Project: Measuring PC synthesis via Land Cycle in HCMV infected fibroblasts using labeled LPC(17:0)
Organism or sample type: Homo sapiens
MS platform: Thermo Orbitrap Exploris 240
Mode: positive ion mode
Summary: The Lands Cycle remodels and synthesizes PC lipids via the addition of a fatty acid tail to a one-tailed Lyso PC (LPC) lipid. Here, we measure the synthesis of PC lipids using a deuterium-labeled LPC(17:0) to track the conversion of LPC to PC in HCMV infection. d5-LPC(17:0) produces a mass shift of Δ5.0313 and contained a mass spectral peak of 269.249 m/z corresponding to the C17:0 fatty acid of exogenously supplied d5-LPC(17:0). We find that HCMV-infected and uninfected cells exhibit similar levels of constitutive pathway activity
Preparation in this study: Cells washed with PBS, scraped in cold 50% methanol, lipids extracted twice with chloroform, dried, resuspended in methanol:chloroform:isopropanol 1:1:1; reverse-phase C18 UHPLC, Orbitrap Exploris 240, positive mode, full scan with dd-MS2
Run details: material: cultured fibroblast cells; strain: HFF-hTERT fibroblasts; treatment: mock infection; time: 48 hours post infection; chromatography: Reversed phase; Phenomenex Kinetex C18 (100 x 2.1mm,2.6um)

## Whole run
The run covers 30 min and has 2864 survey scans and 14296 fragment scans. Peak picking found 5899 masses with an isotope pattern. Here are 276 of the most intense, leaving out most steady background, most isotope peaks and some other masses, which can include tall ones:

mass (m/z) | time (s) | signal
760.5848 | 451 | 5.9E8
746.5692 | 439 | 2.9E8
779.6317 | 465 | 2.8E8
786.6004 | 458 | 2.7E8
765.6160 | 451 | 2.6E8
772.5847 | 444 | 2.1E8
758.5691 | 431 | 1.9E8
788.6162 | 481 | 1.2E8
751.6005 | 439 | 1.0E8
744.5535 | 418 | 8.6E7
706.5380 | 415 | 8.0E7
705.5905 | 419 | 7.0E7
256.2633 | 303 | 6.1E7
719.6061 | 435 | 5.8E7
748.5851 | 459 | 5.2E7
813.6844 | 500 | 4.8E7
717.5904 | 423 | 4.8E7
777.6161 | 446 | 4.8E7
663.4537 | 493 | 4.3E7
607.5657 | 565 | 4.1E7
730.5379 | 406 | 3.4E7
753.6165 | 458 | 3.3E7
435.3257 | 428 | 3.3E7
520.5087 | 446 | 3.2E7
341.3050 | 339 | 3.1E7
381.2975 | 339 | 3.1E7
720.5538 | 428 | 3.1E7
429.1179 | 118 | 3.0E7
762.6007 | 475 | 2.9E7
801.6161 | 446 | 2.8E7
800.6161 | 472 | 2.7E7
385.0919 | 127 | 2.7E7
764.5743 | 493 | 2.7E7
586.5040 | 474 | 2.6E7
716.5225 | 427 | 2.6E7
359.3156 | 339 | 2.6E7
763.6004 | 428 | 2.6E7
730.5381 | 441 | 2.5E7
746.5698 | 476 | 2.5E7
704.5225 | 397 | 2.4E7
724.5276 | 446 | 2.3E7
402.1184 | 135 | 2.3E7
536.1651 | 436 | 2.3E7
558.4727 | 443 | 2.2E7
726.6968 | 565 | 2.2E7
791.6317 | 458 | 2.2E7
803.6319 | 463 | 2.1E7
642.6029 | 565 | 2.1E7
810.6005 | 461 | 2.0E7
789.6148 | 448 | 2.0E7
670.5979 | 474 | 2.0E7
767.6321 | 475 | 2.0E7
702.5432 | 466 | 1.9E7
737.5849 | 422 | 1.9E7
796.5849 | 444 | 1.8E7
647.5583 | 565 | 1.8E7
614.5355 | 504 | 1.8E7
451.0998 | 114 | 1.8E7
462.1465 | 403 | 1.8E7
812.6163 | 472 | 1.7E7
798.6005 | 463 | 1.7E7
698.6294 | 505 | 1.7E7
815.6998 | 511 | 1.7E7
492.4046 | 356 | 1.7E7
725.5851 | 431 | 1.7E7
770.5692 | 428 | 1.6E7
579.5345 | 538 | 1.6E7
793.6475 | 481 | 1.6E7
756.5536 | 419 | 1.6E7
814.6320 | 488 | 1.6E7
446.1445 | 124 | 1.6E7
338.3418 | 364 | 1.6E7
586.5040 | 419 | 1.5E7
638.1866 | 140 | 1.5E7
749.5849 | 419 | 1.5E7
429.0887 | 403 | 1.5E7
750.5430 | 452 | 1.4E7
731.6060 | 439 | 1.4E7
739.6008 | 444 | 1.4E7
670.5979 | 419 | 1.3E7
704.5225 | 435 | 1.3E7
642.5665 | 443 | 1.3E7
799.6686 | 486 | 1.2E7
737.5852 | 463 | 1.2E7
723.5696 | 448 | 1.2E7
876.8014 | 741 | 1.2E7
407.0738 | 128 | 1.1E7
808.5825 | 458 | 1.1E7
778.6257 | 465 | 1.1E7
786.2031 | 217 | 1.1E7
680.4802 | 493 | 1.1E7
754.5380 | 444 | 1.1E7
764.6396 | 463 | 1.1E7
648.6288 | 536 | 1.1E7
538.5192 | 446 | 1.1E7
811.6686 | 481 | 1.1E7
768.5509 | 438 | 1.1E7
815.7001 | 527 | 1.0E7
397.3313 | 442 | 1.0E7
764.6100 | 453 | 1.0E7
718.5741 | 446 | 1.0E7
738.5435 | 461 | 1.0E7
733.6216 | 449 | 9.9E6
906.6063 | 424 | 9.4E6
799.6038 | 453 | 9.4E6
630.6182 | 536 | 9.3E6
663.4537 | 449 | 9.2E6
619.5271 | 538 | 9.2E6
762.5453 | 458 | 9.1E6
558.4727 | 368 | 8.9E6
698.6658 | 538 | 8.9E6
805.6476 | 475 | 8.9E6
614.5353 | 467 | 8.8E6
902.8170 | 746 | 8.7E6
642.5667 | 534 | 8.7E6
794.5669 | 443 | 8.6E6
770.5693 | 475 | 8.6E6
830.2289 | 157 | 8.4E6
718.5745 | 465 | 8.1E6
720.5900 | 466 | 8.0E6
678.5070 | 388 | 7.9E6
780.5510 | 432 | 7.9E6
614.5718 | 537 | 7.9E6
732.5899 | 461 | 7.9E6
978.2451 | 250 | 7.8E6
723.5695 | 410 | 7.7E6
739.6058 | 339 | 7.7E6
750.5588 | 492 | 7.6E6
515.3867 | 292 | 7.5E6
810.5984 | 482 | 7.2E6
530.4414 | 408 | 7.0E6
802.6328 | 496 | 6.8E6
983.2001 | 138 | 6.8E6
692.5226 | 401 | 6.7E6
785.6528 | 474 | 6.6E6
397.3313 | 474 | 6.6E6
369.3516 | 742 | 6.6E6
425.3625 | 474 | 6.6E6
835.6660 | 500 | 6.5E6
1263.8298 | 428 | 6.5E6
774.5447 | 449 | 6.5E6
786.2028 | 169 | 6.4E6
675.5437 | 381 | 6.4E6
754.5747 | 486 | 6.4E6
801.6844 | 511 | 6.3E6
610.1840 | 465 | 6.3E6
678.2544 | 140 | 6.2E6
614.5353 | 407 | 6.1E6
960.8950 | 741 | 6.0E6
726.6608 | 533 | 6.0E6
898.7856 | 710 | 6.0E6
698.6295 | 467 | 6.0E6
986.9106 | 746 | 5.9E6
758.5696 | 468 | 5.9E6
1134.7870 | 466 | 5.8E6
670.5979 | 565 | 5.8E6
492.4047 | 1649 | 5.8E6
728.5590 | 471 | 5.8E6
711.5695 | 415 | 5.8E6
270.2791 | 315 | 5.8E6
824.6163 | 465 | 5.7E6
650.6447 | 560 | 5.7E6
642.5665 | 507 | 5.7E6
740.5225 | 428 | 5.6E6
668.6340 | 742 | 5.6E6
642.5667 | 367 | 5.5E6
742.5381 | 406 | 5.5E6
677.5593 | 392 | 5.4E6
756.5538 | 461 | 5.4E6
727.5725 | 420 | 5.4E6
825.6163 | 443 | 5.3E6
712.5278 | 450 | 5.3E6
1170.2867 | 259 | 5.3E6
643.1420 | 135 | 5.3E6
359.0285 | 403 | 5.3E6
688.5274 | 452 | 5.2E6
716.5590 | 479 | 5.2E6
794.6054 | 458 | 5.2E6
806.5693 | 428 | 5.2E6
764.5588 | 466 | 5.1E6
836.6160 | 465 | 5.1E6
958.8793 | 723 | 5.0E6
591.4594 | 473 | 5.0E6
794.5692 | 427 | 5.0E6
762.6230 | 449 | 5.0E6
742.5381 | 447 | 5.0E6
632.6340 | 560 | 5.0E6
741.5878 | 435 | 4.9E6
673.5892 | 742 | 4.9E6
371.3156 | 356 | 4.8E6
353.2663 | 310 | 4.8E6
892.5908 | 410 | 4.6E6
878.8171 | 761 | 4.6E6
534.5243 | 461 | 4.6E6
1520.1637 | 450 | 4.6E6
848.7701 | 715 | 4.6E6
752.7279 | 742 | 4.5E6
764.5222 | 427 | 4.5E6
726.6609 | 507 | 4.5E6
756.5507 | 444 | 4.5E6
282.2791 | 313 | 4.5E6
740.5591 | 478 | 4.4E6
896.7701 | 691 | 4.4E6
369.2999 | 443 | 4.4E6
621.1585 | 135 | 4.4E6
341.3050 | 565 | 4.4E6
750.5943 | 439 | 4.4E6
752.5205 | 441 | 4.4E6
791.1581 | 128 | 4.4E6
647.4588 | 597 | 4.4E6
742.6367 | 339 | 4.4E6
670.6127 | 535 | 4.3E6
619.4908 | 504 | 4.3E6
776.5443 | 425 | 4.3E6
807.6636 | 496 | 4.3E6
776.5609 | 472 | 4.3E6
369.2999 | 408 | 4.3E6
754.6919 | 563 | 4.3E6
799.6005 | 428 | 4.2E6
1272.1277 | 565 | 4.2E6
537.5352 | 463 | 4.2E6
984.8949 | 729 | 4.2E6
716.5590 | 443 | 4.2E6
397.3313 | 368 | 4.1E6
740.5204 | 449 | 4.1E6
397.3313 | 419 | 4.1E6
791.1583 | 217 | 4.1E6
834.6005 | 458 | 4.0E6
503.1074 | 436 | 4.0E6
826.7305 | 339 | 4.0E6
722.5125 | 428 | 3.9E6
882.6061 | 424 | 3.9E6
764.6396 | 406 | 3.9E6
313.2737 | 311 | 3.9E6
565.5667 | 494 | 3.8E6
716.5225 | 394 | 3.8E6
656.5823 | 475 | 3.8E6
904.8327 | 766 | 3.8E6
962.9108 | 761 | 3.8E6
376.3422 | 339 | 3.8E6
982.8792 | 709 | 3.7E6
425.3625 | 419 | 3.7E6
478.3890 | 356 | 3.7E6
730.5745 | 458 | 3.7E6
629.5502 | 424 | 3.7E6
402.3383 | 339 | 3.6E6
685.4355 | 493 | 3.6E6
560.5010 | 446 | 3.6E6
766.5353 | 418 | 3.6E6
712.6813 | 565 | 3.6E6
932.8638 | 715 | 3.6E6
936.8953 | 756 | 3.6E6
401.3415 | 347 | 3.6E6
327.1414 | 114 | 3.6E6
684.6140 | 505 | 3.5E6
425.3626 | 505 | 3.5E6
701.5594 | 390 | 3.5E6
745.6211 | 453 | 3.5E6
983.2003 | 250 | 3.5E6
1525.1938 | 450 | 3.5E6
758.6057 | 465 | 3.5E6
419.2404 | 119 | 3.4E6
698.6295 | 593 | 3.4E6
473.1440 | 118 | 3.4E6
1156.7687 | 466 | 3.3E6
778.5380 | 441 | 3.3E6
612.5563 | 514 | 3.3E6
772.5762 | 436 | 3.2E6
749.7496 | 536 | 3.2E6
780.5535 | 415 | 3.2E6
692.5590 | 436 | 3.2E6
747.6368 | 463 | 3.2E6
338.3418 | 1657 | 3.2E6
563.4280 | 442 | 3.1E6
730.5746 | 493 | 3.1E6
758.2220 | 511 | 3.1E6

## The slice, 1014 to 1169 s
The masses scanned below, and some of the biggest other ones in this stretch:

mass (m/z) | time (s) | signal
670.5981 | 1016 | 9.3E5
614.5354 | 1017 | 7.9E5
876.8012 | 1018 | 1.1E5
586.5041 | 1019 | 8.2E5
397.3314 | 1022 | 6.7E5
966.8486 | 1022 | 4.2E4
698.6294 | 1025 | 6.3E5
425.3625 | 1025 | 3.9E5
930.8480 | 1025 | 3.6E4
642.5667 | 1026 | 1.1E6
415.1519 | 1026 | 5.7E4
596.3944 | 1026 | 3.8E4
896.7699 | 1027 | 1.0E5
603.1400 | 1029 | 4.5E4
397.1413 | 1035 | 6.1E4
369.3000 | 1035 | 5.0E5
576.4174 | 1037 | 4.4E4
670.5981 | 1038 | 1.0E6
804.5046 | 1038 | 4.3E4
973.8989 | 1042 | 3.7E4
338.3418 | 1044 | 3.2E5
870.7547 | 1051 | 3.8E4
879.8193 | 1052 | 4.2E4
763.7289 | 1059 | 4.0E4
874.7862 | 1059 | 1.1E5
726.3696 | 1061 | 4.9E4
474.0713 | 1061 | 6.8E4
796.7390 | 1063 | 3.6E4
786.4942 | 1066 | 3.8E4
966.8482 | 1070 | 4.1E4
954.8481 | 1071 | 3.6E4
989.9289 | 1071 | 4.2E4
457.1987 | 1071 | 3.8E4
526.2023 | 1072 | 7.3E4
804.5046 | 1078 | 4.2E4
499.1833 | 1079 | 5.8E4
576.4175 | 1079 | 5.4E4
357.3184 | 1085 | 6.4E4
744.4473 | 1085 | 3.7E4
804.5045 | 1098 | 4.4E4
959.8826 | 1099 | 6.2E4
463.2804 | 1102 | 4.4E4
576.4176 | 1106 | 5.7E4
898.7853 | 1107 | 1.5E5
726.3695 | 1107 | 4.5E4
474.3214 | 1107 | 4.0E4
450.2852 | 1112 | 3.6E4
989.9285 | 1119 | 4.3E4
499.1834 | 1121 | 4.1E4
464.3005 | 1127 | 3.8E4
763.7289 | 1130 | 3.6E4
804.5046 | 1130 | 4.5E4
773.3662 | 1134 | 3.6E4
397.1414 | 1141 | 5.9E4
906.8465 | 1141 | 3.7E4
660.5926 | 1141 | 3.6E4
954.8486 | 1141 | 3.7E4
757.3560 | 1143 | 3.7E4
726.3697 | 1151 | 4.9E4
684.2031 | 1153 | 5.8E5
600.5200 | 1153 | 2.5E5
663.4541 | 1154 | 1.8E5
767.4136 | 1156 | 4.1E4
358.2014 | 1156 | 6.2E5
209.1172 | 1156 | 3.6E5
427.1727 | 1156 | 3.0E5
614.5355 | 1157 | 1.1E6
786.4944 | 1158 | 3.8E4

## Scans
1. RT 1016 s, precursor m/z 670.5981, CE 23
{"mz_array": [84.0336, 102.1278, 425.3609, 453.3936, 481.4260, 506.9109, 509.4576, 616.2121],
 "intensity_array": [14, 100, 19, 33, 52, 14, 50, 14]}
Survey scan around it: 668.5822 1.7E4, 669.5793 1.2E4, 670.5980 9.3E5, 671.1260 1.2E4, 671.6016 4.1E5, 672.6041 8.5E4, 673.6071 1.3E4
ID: Fragment formulas: 509.4576 C32H61O4+, 481.4260 C30H57O4+. The ion is C40H80NO6+.

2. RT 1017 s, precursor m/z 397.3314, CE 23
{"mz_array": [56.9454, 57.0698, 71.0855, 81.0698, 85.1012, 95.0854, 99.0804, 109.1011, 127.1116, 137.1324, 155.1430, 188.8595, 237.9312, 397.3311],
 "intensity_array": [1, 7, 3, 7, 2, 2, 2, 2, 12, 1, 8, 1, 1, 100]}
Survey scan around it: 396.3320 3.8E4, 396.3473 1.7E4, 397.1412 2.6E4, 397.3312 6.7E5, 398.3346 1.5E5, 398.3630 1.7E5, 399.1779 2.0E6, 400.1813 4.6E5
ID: Fragment formulas: 155.1430 C10H19O+, 127.1116 C8H15O+. The ion is C24H45O4+. May be an in-source fragment.

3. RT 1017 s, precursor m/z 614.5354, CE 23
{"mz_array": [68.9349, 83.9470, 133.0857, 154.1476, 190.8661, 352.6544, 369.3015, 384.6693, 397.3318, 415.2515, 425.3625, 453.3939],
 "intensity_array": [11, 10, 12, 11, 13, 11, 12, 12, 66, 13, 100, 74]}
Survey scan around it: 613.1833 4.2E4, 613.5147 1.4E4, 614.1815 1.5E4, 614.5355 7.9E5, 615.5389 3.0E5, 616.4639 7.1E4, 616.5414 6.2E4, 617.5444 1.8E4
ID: Likely formula C36H68O6 ([M+NH4]+, ion C36H72NO6+).

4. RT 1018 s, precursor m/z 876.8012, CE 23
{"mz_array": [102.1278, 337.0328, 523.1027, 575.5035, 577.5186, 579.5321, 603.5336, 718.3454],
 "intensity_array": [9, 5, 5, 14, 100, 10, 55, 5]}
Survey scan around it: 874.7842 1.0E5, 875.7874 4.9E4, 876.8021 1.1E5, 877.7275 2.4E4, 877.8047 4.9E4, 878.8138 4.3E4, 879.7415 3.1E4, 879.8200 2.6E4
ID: Fragment formulas: 603.5336 C39H71O4+, 577.5186 C37H69O4+, 575.5035 C37H67O4+. Level 3: TG 52:2 | C55H102O6 | [M+NH4]+. Only the total of carbons and double bonds is known.

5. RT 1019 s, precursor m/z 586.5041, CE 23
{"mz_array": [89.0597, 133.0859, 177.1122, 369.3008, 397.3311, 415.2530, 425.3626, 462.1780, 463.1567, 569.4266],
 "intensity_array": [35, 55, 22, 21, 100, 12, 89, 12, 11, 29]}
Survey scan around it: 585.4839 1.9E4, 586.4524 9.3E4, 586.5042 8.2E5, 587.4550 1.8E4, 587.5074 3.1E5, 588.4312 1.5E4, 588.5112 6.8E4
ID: Fragment formulas: 425.3626 C26H49O4+, 397.3311 C24H45O4+, 369.3008 C22H41O4+. Ion formula probably C34H68NO6+.

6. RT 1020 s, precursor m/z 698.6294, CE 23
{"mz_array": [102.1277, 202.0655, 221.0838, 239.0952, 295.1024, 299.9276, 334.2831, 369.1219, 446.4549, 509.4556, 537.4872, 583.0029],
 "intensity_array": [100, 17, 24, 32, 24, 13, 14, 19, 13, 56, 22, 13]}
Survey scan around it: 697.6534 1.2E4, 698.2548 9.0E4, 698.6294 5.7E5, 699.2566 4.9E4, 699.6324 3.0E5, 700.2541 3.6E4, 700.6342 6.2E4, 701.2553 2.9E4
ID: The ion is C42H84NO6+.

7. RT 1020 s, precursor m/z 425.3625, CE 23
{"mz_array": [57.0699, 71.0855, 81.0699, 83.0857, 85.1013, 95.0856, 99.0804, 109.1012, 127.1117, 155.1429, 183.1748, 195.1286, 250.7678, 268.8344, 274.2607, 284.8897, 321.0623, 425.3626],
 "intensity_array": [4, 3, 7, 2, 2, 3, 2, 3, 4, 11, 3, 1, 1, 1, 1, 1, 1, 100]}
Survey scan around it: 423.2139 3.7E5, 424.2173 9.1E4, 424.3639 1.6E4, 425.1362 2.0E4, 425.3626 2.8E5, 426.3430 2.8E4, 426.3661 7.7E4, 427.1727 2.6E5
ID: Fragments: 155.1429 C10H19O+, 81.0699 C6H9+. The ion is C26H49O4+. May be an in-source fragment.

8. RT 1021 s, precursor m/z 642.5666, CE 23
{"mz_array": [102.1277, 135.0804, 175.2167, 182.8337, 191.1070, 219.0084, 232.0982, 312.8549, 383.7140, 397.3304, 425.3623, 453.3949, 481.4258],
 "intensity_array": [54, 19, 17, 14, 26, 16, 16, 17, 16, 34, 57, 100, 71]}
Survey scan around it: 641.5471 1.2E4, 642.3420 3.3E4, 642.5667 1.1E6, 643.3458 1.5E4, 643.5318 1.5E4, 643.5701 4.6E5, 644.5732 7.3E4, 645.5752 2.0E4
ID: Assigned ions: 481.4258 C30H57O4+, 453.3949 C28H53O4+, 425.3623 C26H49O4+, 397.3304 C24H45O4+. The ion is C38H76NO6+.

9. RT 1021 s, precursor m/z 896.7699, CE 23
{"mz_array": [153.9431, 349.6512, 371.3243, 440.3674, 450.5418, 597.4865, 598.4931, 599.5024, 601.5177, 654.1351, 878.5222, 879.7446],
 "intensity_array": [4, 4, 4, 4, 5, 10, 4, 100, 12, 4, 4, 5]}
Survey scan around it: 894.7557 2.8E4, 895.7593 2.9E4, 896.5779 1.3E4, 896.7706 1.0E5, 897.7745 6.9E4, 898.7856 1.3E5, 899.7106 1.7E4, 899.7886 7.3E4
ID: Assigned ions: 601.5177 C39H69O4+, 599.5024 C39H67O4+. triacylglycerol; TG 54:6; C57H98O6; [M+NH4]+.

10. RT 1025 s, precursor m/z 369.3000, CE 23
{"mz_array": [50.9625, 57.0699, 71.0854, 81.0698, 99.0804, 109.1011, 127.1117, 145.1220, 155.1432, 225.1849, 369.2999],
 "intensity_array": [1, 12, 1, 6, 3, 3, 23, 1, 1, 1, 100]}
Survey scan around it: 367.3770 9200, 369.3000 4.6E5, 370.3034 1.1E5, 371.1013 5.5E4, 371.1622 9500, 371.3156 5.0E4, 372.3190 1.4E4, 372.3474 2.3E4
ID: Peaks explained: 127.1117 C8H15O+, 109.1011 C8H13+, 81.0698 C6H9+, 57.0699 C4H9+. The ion is C22H41O4+. May be an in-source fragment.

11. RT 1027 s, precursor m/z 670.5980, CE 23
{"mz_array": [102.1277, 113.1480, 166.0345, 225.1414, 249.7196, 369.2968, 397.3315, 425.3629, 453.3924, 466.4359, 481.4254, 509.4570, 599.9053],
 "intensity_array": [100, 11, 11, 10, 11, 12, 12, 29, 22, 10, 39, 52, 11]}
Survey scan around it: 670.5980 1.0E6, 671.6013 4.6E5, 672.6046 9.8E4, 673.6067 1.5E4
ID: Fragment formulas: 509.4570 C32H61O4+, 481.4254 C30H57O4+, 425.3629 C26H49O4+. The ion is C40H80NO6+.

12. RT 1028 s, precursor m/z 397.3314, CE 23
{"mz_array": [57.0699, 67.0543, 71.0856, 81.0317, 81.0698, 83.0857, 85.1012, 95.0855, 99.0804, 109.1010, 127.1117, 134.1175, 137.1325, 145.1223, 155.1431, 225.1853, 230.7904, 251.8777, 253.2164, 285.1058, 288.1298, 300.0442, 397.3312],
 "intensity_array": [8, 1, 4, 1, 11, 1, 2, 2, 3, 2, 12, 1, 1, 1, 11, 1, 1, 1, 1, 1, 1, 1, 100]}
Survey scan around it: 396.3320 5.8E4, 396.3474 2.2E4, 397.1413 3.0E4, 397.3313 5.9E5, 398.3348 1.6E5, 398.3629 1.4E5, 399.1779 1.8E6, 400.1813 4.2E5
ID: Assigned ions: 155.1431 C10H19O+, 127.1117 C8H15O+, 81.0698 C6H9+, 57.0699 C4H9+. The ion is C24H45O4+. May be an in-source fragment.

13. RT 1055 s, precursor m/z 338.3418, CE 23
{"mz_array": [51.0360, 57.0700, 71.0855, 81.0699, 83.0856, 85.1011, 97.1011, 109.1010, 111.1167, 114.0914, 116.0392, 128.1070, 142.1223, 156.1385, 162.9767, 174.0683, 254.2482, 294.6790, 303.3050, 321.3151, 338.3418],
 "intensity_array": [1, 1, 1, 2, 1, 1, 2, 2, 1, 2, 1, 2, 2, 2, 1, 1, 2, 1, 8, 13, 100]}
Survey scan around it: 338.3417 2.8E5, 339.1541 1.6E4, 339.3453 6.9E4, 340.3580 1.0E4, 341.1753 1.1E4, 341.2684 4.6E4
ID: Likely formula C22H43NO ([M+H]+, ion C22H44NO+).

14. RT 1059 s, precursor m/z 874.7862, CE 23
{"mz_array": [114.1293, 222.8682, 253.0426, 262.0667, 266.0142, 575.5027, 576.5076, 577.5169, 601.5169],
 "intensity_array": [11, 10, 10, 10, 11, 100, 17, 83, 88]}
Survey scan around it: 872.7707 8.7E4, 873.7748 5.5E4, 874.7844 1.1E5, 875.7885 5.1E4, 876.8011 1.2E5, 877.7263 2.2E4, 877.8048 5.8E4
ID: The ion is C55H104NO6+.

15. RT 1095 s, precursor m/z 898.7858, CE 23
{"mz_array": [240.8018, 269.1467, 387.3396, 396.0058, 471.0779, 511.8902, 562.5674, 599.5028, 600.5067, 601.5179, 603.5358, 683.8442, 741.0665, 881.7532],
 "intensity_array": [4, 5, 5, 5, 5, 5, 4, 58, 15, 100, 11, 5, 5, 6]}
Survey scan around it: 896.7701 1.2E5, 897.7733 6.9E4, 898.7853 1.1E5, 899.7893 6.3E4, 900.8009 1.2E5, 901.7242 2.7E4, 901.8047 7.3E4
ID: Assigned ions: 603.5358 C39H71O4+, 601.5179 C39H69O4+, 599.5028 C39H67O4+. Likely formula C57H100O6 ([M+NH4]+, ion C57H104NO6+).

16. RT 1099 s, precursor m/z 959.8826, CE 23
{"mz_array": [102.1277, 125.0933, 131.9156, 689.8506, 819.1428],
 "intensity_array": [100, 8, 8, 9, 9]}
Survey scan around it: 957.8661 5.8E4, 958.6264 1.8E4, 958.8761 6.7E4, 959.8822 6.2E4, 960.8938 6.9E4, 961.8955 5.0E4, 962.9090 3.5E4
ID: Ion formula probably C61H116NO6+. The selected precursor is its M+1 isotope peak.

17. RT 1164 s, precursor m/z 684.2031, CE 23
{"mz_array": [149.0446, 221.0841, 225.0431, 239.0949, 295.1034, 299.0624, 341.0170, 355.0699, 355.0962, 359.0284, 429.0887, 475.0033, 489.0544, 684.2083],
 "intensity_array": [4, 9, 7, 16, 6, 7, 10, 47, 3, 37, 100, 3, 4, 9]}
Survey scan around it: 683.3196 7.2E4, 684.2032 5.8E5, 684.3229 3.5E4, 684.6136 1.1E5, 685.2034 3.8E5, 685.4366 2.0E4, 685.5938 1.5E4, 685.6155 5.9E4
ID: Likely siloxane background ion.

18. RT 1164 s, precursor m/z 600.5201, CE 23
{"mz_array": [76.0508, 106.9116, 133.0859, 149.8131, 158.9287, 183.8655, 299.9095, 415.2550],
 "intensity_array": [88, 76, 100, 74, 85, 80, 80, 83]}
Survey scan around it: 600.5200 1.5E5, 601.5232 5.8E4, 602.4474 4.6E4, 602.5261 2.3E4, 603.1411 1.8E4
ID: Likely inorganic or metal-containing ion.

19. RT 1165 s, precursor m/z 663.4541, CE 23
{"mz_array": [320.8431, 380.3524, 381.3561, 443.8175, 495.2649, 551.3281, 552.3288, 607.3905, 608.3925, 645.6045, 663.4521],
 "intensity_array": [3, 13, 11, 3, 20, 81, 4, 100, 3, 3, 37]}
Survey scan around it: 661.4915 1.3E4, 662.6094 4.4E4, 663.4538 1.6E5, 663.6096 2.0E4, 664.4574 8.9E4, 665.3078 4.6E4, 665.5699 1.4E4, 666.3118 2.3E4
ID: Precursor loses C4H8 to 607.3905. [M+H]+ of C42H63O4P, probably Tris(2,4-di-tert-butylphenyl)phosphate, CC(C)(C)c1ccc(OP(=O)(Oc2ccc(C(C)(C)C)cc2C(C)(C)C)Oc2ccc(C(C)(C)C)cc2C(C)(C)C)c(C(C)(C)C)c1.
Chance of each structure for C42H63O4P [M+H]+:
- Tris(2,4-di-tert-butylphenyl)phosphate, CC(C)(C)c1ccc(OP(=O)(Oc2ccc(C(C)(C)C)cc2C(C)(C)C)Oc2ccc(C(C)(C)C)cc2C(C)(C)C)c(C(C)(C)C)c1 78%
- something else 22%

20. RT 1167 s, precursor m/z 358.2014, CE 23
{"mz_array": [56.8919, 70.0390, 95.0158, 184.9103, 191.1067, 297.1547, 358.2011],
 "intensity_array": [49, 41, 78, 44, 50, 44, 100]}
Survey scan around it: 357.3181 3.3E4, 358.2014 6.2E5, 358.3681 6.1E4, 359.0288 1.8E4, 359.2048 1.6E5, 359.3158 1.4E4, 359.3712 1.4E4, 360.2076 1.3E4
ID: Ion formula probably C21H28NO4+. This scan alone may not settle the call.

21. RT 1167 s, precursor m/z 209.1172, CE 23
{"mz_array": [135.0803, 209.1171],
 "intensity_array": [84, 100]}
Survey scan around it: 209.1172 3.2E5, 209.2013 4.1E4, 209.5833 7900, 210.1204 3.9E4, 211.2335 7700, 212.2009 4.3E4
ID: Likely formula C12H16O3 ([M+H]+, ion C12H17O3+).

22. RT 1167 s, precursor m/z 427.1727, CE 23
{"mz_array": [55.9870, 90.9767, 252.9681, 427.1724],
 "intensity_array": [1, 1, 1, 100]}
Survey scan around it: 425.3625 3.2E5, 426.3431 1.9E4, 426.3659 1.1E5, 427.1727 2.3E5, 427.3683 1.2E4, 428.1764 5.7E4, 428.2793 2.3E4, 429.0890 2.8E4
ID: Ion formula probably C22H28NaO7+. Another ion of the same compound would help confirm this.

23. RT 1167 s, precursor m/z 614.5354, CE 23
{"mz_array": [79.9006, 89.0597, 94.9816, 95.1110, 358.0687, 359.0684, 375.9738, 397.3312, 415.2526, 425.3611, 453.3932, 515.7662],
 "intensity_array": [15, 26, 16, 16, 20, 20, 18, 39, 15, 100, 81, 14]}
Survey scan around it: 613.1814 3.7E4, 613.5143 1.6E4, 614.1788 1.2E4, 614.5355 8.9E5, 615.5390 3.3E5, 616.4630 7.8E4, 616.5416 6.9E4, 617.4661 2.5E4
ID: The ion is C36H72NO6+. This scan alone may not settle the call.

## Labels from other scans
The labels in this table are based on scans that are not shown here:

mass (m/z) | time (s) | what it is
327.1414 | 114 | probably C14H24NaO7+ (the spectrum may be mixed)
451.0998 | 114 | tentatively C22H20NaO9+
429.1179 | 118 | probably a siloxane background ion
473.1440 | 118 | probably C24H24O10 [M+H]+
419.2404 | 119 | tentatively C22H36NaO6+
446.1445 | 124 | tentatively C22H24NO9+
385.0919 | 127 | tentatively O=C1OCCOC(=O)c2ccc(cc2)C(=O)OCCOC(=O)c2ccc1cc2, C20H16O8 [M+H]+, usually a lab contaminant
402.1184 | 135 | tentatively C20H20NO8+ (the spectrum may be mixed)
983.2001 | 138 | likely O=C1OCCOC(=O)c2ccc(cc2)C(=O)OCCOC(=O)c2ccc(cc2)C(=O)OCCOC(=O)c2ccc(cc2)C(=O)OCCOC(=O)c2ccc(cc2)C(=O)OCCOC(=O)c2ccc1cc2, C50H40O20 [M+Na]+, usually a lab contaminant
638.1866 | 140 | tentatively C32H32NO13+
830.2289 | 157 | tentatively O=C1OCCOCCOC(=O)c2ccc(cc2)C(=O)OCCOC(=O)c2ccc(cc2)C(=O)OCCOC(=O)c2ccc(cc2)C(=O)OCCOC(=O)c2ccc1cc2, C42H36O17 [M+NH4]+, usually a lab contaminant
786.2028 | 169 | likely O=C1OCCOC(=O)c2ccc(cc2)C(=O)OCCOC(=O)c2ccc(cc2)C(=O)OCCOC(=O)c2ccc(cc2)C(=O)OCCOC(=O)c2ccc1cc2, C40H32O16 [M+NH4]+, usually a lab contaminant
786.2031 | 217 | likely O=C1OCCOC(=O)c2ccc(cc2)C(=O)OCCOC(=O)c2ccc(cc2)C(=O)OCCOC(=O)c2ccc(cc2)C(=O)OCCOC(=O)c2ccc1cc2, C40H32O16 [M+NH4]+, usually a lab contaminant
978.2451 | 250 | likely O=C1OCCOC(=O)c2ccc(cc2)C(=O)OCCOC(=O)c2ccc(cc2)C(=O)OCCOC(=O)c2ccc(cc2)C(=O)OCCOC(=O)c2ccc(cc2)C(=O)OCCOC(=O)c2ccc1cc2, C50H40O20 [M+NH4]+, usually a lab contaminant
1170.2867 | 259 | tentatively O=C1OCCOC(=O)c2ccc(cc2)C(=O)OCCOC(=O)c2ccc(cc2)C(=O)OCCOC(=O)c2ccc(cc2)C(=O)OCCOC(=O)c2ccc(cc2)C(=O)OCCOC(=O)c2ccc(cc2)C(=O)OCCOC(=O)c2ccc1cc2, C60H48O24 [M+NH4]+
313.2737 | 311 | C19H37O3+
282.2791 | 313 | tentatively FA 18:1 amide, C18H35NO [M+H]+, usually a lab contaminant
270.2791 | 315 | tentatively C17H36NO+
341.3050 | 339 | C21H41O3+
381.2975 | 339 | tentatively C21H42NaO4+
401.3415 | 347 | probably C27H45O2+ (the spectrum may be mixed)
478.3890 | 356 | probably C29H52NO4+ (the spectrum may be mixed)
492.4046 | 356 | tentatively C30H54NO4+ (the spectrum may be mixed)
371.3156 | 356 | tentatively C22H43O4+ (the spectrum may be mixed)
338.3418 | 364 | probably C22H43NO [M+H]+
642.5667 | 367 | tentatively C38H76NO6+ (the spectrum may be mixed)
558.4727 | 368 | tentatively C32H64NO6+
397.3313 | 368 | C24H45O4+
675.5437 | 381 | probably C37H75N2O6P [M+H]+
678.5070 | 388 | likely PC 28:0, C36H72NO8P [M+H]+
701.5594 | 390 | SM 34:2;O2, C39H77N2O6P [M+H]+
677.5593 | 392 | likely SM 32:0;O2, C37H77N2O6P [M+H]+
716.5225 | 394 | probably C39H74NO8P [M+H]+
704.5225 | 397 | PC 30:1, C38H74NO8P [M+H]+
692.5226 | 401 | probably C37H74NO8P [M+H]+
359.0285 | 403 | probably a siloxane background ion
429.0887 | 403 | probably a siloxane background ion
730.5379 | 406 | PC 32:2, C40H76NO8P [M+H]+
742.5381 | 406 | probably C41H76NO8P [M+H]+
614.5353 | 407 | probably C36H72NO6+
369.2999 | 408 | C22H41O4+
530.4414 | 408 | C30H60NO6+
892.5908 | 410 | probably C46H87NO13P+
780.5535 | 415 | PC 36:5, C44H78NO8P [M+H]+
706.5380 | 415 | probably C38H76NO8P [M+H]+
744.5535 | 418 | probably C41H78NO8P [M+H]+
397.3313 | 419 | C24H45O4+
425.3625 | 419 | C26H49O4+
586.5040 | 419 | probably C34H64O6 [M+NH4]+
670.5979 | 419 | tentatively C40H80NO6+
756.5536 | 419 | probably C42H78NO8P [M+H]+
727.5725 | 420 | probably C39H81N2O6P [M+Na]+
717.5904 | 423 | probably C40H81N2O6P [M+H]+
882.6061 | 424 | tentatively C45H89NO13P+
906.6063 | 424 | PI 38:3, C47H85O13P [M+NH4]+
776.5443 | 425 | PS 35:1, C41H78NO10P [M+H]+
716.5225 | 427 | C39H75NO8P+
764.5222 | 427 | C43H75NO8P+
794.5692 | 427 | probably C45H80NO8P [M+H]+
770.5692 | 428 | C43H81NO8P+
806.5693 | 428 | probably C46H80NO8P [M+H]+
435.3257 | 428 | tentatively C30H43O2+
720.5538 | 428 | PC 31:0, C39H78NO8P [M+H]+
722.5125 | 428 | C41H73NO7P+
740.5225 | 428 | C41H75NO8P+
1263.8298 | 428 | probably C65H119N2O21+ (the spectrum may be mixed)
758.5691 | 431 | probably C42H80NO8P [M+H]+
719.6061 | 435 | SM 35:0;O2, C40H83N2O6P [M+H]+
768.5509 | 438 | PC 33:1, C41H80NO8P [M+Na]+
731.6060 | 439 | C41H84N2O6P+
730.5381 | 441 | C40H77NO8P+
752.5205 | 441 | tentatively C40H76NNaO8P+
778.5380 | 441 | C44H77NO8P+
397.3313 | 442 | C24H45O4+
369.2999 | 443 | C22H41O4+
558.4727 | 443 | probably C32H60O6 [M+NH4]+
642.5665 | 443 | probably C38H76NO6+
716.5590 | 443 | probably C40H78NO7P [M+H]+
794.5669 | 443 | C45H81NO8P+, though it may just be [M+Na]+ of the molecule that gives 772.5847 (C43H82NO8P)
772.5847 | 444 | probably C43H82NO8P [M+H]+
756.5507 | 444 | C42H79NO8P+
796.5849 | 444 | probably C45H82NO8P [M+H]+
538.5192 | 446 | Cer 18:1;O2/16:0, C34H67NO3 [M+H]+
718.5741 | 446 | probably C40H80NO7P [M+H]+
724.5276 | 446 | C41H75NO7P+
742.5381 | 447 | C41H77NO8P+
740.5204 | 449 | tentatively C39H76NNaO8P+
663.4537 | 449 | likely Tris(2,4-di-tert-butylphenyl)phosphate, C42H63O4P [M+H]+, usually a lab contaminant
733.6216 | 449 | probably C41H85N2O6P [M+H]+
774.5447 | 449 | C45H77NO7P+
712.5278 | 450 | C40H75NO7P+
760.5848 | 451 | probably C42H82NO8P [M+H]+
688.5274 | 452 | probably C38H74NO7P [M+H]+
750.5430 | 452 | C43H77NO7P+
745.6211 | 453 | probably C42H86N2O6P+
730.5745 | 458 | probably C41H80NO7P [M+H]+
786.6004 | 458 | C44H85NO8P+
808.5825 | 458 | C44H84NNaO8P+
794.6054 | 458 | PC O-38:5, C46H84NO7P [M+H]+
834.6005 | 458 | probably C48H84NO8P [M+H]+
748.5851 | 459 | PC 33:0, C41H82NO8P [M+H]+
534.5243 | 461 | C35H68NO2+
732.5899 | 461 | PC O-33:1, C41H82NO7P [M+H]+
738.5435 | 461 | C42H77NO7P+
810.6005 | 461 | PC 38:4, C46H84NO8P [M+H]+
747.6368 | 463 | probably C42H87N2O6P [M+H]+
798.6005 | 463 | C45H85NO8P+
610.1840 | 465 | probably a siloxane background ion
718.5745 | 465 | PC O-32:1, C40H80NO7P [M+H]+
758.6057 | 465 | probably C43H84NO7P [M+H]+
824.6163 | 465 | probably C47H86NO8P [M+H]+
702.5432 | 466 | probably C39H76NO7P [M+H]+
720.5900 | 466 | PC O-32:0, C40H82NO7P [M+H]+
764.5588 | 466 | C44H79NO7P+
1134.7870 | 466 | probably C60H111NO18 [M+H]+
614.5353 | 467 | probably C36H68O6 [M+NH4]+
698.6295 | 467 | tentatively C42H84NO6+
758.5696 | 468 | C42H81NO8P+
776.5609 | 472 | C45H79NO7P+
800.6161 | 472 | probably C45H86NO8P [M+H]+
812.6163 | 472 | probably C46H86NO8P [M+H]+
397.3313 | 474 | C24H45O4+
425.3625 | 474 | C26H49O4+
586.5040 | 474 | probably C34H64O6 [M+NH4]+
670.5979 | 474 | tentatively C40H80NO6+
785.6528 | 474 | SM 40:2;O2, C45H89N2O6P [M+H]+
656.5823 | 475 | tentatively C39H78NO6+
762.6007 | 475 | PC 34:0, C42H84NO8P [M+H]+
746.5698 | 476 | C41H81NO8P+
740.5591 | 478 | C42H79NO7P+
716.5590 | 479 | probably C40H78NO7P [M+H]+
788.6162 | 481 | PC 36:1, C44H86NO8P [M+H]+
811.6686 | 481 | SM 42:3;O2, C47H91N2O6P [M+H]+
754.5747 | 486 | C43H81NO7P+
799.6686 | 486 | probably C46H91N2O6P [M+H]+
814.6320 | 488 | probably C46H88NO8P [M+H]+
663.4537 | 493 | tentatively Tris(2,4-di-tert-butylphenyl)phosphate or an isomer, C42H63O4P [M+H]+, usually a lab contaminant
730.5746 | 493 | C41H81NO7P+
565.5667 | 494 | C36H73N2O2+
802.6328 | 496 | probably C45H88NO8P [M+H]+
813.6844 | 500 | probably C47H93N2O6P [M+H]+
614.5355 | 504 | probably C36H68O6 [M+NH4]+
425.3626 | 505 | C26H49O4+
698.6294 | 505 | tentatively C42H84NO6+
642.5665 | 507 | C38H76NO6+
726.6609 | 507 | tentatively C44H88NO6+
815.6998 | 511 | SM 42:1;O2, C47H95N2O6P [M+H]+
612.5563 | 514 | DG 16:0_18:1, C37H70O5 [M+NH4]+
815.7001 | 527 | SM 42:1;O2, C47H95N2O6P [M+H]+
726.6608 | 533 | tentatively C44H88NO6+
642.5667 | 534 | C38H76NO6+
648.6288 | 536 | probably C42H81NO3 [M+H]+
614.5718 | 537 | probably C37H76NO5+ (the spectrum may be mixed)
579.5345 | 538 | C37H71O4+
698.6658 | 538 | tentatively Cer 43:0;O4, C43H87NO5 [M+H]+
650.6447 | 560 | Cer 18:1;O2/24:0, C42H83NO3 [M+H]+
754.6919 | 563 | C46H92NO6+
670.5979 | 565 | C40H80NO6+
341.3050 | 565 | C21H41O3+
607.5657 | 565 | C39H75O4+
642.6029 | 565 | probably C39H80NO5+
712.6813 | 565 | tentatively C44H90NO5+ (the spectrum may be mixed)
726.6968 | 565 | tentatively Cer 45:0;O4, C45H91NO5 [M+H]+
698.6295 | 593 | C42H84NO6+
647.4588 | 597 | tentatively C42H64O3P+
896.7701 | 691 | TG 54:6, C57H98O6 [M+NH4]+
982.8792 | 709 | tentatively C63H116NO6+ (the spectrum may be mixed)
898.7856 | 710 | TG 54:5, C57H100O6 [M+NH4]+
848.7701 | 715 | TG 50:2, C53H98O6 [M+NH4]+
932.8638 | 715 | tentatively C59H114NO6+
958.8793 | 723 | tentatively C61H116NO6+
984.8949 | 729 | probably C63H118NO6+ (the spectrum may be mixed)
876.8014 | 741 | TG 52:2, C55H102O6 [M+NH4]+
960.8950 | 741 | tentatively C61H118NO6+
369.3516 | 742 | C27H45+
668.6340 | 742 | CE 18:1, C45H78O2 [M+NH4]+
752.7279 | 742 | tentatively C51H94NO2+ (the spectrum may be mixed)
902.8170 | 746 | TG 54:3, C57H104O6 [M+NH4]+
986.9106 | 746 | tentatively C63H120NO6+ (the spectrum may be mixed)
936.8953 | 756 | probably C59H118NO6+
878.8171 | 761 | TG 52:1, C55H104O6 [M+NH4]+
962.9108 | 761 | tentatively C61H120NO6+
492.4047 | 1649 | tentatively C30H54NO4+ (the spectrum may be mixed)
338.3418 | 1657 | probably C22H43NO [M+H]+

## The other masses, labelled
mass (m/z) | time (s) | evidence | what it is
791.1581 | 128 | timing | probably [2M+Na]+ of the molecule that gives 385.0919 (C20H16O8), usually a lab contaminant
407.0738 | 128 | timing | probably [M+Na]+ of the molecule that gives 385.0919 (C20H16O8), usually a lab contaminant
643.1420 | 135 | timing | probably [M+Na]+ of the molecule that gives 638.1866 (tentatively C32H28O13)
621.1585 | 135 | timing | probably [M+H]+ of the molecule that gives 638.1866 (tentatively C32H28O13)
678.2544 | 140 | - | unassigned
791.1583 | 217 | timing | probably [M+Na]+ of the molecule that gives 786.2031 (C40H32O16), usually a lab contaminant
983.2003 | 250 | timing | probably [M+Na]+ of the molecule that gives 978.2451 (C50H40O20), usually a lab contaminant
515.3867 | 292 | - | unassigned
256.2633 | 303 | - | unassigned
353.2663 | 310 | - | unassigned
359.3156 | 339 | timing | probably [M+H]+ of the molecule that gives 381.2975 (tentatively C21H42O4)
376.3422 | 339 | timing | probably [M+NH4]+ of the molecule that gives 381.2975 (tentatively C21H42O4)
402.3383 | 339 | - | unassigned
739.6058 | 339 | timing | probably [2M+Na]+ of the molecule that gives 381.2975 (tentatively C21H42O4)
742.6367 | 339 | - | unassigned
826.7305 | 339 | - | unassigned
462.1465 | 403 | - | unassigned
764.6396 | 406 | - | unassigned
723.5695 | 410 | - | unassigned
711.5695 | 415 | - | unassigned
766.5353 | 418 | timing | probably [M+Na]+ of the molecule that gives 744.5535 (C41H78NO8P)
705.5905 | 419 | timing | probably [M+H]+ of the molecule that gives 727.5725 (C39H81N2O6P)
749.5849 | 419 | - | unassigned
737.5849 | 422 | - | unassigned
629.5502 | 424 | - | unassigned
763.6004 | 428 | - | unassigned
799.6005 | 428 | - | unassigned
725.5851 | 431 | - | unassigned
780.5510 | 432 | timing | probably [M+Na]+ of the molecule that gives 758.5691 (C42H80NO8P)
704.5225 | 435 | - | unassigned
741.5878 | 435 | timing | probably [M+Na]+ of the molecule that gives 719.6061 (SM 35:0;O2)
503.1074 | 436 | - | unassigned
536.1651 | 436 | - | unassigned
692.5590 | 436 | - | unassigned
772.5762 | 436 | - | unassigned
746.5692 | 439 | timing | probably [M+H]+ of the molecule that gives 768.5509 (PC 33:1)
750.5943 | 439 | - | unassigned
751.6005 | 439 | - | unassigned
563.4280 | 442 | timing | probably [M+Na]+ of the molecule that gives 558.4727 (C32H60O6)
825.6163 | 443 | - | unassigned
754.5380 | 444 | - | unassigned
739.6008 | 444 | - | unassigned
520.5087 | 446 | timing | probably [M+H-H2O]+ of the molecule that gives 538.5192 (Cer 18:1;O2/16:0)
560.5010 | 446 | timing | probably [M+Na]+ of the molecule that gives 538.5192 (Cer 18:1;O2/16:0)
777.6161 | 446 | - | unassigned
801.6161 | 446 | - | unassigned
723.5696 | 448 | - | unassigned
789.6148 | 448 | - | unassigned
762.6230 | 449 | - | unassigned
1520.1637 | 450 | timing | probably [2M+H]+ of the molecule that gives 760.5848 (C42H82NO8P)
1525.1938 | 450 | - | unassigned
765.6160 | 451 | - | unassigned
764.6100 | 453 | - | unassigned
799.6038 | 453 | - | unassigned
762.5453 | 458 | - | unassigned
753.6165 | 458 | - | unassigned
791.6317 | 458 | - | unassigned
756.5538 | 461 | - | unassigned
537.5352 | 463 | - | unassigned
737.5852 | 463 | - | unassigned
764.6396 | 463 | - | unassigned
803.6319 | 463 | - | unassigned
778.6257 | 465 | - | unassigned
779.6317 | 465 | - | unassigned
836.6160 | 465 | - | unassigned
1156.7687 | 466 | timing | probably [M+Na]+ of the molecule that gives 1134.7870 (C60H111NO18)
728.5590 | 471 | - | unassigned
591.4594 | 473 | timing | probably [M+Na]+ of the molecule that gives 586.5040 (C34H64O6)
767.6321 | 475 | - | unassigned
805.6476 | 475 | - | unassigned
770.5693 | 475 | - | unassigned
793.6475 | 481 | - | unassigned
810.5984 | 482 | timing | probably [M+Na]+ of the molecule that gives 788.6162 (PC 36:1)
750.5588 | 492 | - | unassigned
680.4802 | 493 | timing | probably [M+NH4]+ of the molecule that gives 663.4537 (tentatively Tris(2,4-di-tert-butylphenyl)phosphate or an isomer), usually a lab contaminant
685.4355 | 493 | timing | probably [M+Na]+ of the molecule that gives 663.4537 (tentatively Tris(2,4-di-tert-butylphenyl)phosphate or an isomer), usually a lab contaminant
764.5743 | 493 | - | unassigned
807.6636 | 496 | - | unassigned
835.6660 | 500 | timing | probably [M+Na]+ of the molecule that gives 813.6844 (C47H93N2O6P)
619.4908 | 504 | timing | probably [M+Na]+ of the molecule that gives 614.5355 (C36H68O6)
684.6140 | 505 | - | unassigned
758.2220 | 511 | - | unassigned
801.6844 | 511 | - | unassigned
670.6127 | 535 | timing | probably [M+Na]+ of the molecule that gives 648.6288 (C42H81NO3)
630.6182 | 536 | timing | probably [M+H-H2O]+ of the molecule that gives 648.6288 (C42H81NO3)
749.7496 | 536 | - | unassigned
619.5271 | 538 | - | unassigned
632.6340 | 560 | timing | probably [M+H-H2O]+ of the molecule that gives 650.6447 (Cer 18:1;O2/24:0)
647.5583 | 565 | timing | probably [M+Na]+ of the molecule that gives 642.6029 (C39H76O5)
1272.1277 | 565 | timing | probably [2M+Na]+ of the molecule that gives 642.6029 (C39H76O5)
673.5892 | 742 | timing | probably [M+Na]+ of the molecule that gives 668.6340 (CE 18:1)
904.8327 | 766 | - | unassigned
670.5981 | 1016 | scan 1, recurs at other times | C40H80NO6+ (perhaps background, or a peak's tail)
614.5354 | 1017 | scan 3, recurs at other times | probably C36H68O6 [M+NH4]+ (perhaps background, or a peak's tail)
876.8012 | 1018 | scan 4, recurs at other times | TG 52:2, C55H102O6 [M+NH4]+ (perhaps background, or a peak's tail)
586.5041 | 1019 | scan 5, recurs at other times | tentatively C34H68NO6+ (perhaps background, or a peak's tail)
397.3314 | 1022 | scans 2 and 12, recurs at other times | C24H45O4+ (perhaps background, or a peak's tail)
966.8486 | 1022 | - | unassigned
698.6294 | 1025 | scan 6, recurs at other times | C42H84NO6+ (perhaps background, or a peak's tail)
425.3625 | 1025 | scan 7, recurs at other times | C26H49O4+ (perhaps background, or a peak's tail)
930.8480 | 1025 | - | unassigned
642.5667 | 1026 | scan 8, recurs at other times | C38H76NO6+ (perhaps background, or a peak's tail)
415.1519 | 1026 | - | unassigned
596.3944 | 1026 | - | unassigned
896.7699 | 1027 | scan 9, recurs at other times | TG 54:6, C57H98O6 [M+NH4]+ (perhaps background, or a peak's tail)
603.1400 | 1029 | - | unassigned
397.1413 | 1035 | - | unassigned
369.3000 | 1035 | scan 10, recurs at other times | C22H41O4+ (perhaps background, or a peak's tail)
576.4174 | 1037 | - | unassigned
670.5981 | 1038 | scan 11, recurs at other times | C40H80NO6+ (perhaps background, or a peak's tail)
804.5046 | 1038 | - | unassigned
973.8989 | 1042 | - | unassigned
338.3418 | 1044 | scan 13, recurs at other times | probably C22H43NO [M+H]+ (perhaps background, or a peak's tail)
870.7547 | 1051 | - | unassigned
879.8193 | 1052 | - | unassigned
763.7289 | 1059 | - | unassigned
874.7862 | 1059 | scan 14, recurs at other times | probably C55H104NO6+ (perhaps background, or a peak's tail)
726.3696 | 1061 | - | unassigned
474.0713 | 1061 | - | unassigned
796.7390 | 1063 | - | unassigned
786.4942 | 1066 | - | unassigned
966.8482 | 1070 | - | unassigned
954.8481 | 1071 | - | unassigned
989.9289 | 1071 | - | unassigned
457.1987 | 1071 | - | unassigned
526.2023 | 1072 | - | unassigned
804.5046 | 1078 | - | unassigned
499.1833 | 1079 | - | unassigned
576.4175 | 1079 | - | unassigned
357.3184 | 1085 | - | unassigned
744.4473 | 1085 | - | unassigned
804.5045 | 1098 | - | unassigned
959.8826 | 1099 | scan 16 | perhaps an isotope peak of C61H116NO6+
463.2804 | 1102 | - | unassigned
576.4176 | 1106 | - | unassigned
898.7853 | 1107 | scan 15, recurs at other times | probably C57H100O6 [M+NH4]+ (perhaps background, or a peak's tail)
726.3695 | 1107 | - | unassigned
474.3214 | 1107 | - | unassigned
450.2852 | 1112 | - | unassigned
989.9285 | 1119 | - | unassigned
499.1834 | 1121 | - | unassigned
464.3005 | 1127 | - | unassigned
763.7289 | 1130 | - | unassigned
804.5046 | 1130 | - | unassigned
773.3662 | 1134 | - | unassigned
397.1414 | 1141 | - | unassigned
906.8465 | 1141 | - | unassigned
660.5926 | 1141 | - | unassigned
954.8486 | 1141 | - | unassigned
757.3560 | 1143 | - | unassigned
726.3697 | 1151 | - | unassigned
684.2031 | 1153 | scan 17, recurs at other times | probably a siloxane background ion (perhaps background, or a peak's tail)
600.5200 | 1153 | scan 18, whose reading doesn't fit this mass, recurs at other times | unassigned (perhaps background, or a peak's tail)
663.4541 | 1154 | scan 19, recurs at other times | likely Tris(2,4-di-tert-butylphenyl)phosphate, C42H63O4P [M+H]+, usually a lab contaminant (perhaps background, or a peak's tail)
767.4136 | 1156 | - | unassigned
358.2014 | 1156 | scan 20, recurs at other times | tentatively C21H28NO4+ (perhaps background, or a peak's tail)
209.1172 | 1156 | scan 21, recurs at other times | probably C12H16O3 [M+H]+ (perhaps background, or a peak's tail)
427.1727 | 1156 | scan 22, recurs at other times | tentatively C22H28NaO7+ (perhaps background, or a peak's tail)
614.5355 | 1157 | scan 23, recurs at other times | probably C36H72NO6+ (perhaps background, or a peak's tail)
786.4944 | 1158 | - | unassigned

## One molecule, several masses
- At 127 s, 3 masses probably come from one molecule, tentatively O=C1OCCOC(=O)c2ccc(cc2)C(=O)OCCOC(=O)c2ccc1cc2 (C20H16O8), usually a lab contaminant: 385.0919 [M+H]+, 407.0738 [M+Na]+ and 791.1581 [2M+Na]+.
- At 140 s, 3 masses probably come from one molecule, C32H28O13: 638.1866 [M+NH4]+, 621.1585 [M+H]+ and 643.1420 [M+Na]+.
- At 217 s, 2 masses probably come from one molecule, likely O=C1OCCOC(=O)c2ccc(cc2)C(=O)OCCOC(=O)c2ccc(cc2)C(=O)OCCOC(=O)c2ccc(cc2)C(=O)OCCOC(=O)c2ccc1cc2 (C40H32O16), usually a lab contaminant: 786.2031 [M+NH4]+ and 791.1583 [M+Na]+.
- At 250 s, 2 masses probably come from one molecule, likely O=C1OCCOC(=O)c2ccc(cc2)C(=O)OCCOC(=O)c2ccc(cc2)C(=O)OCCOC(=O)c2ccc(cc2)C(=O)OCCOC(=O)c2ccc(cc2)C(=O)OCCOC(=O)c2ccc1cc2 (C50H40O20), usually a lab contaminant: 978.2451 [M+NH4]+ and 983.2003 [M+Na]+.
- At 339 s, 4 masses probably come from one molecule, C21H42O4: 381.2975 [M+Na]+, 359.3156 [M+H]+, 376.3422 [M+NH4]+ and 739.6058 [2M+Na]+.
- At 418 s, 2 masses probably come from one molecule, C41H78NO8P: 744.5535 [M+H]+ and 766.5353 [M+Na]+.
- At 420 s, 2 masses probably come from one molecule, C39H81N2O6P: 727.5725 [M+Na]+ and 705.5905 [M+H]+.
- At 431 s, 2 masses probably come from one molecule, C42H80NO8P: 758.5691 [M+H]+ and 780.5510 [M+Na]+.
- At 435 s, 2 masses probably come from one molecule, SM 35:0;O2 (C40H83N2O6P): 719.6061 [M+H]+ and 741.5878 [M+Na]+.
- At 438 s, 2 masses probably come from one molecule, PC 33:1 (C41H80NO8P): 768.5509 [M+Na]+ and 746.5692 [M+H]+.
- At 443 s, 2 masses probably come from one molecule, C32H60O6: 558.4727 [M+NH4]+ and 563.4280 [M+Na]+.
- At 446 s, 3 masses probably come from one molecule, Cer 18:1;O2/16:0 (C34H67NO3): 538.5192 [M+H]+, 560.5010 [M+Na]+ and 520.5087 [M+H-H2O]+.
- At 451 s, 2 masses probably come from one molecule, C42H82NO8P: 760.5848 [M+H]+ and 1520.1637 [2M+H]+.
- At 466 s, 2 masses probably come from one molecule, C60H111NO18: 1134.7870 [M+H]+ and 1156.7687 [M+Na]+.
- At 474 s, 2 masses probably come from one molecule, C34H64O6: 586.5040 [M+NH4]+ and 591.4594 [M+Na]+.
- At 481 s, 2 masses probably come from one molecule, PC 36:1 (C44H86NO8P): 788.6162 [M+H]+ and 810.5984 [M+Na]+.
- At 493 s, 3 masses probably come from one molecule, tentatively Tris(2,4-di-tert-butylphenyl)phosphate or an isomer (C42H63O4P), usually a lab contaminant: 663.4537 [M+H]+, 685.4355 [M+Na]+ and 680.4802 [M+NH4]+.
- At 500 s, 2 masses probably come from one molecule, C47H93N2O6P: 813.6844 [M+H]+ and 835.6660 [M+Na]+.
- At 504 s, 2 masses probably come from one molecule, C36H68O6: 614.5355 [M+NH4]+ and 619.4908 [M+Na]+.
- At 536 s, 3 masses probably come from one molecule, C42H81NO3: 648.6288 [M+H]+, 670.6127 [M+Na]+ and 630.6182 [M+H-H2O]+.
- At 560 s, 2 masses probably come from one molecule, Cer 18:1;O2/24:0 (C42H83NO3): 650.6447 [M+H]+ and 632.6340 [M+H-H2O]+.
- At 565 s, 3 masses probably come from one molecule, C39H76O5: 642.6029 [M+NH4]+, 647.5583 [M+Na]+ and 1272.1277 [2M+Na]+.
- At 742 s, 2 masses probably come from one molecule, CE 18:1 (C45H78O2): 668.6340 [M+NH4]+ and 673.5892 [M+Na]+.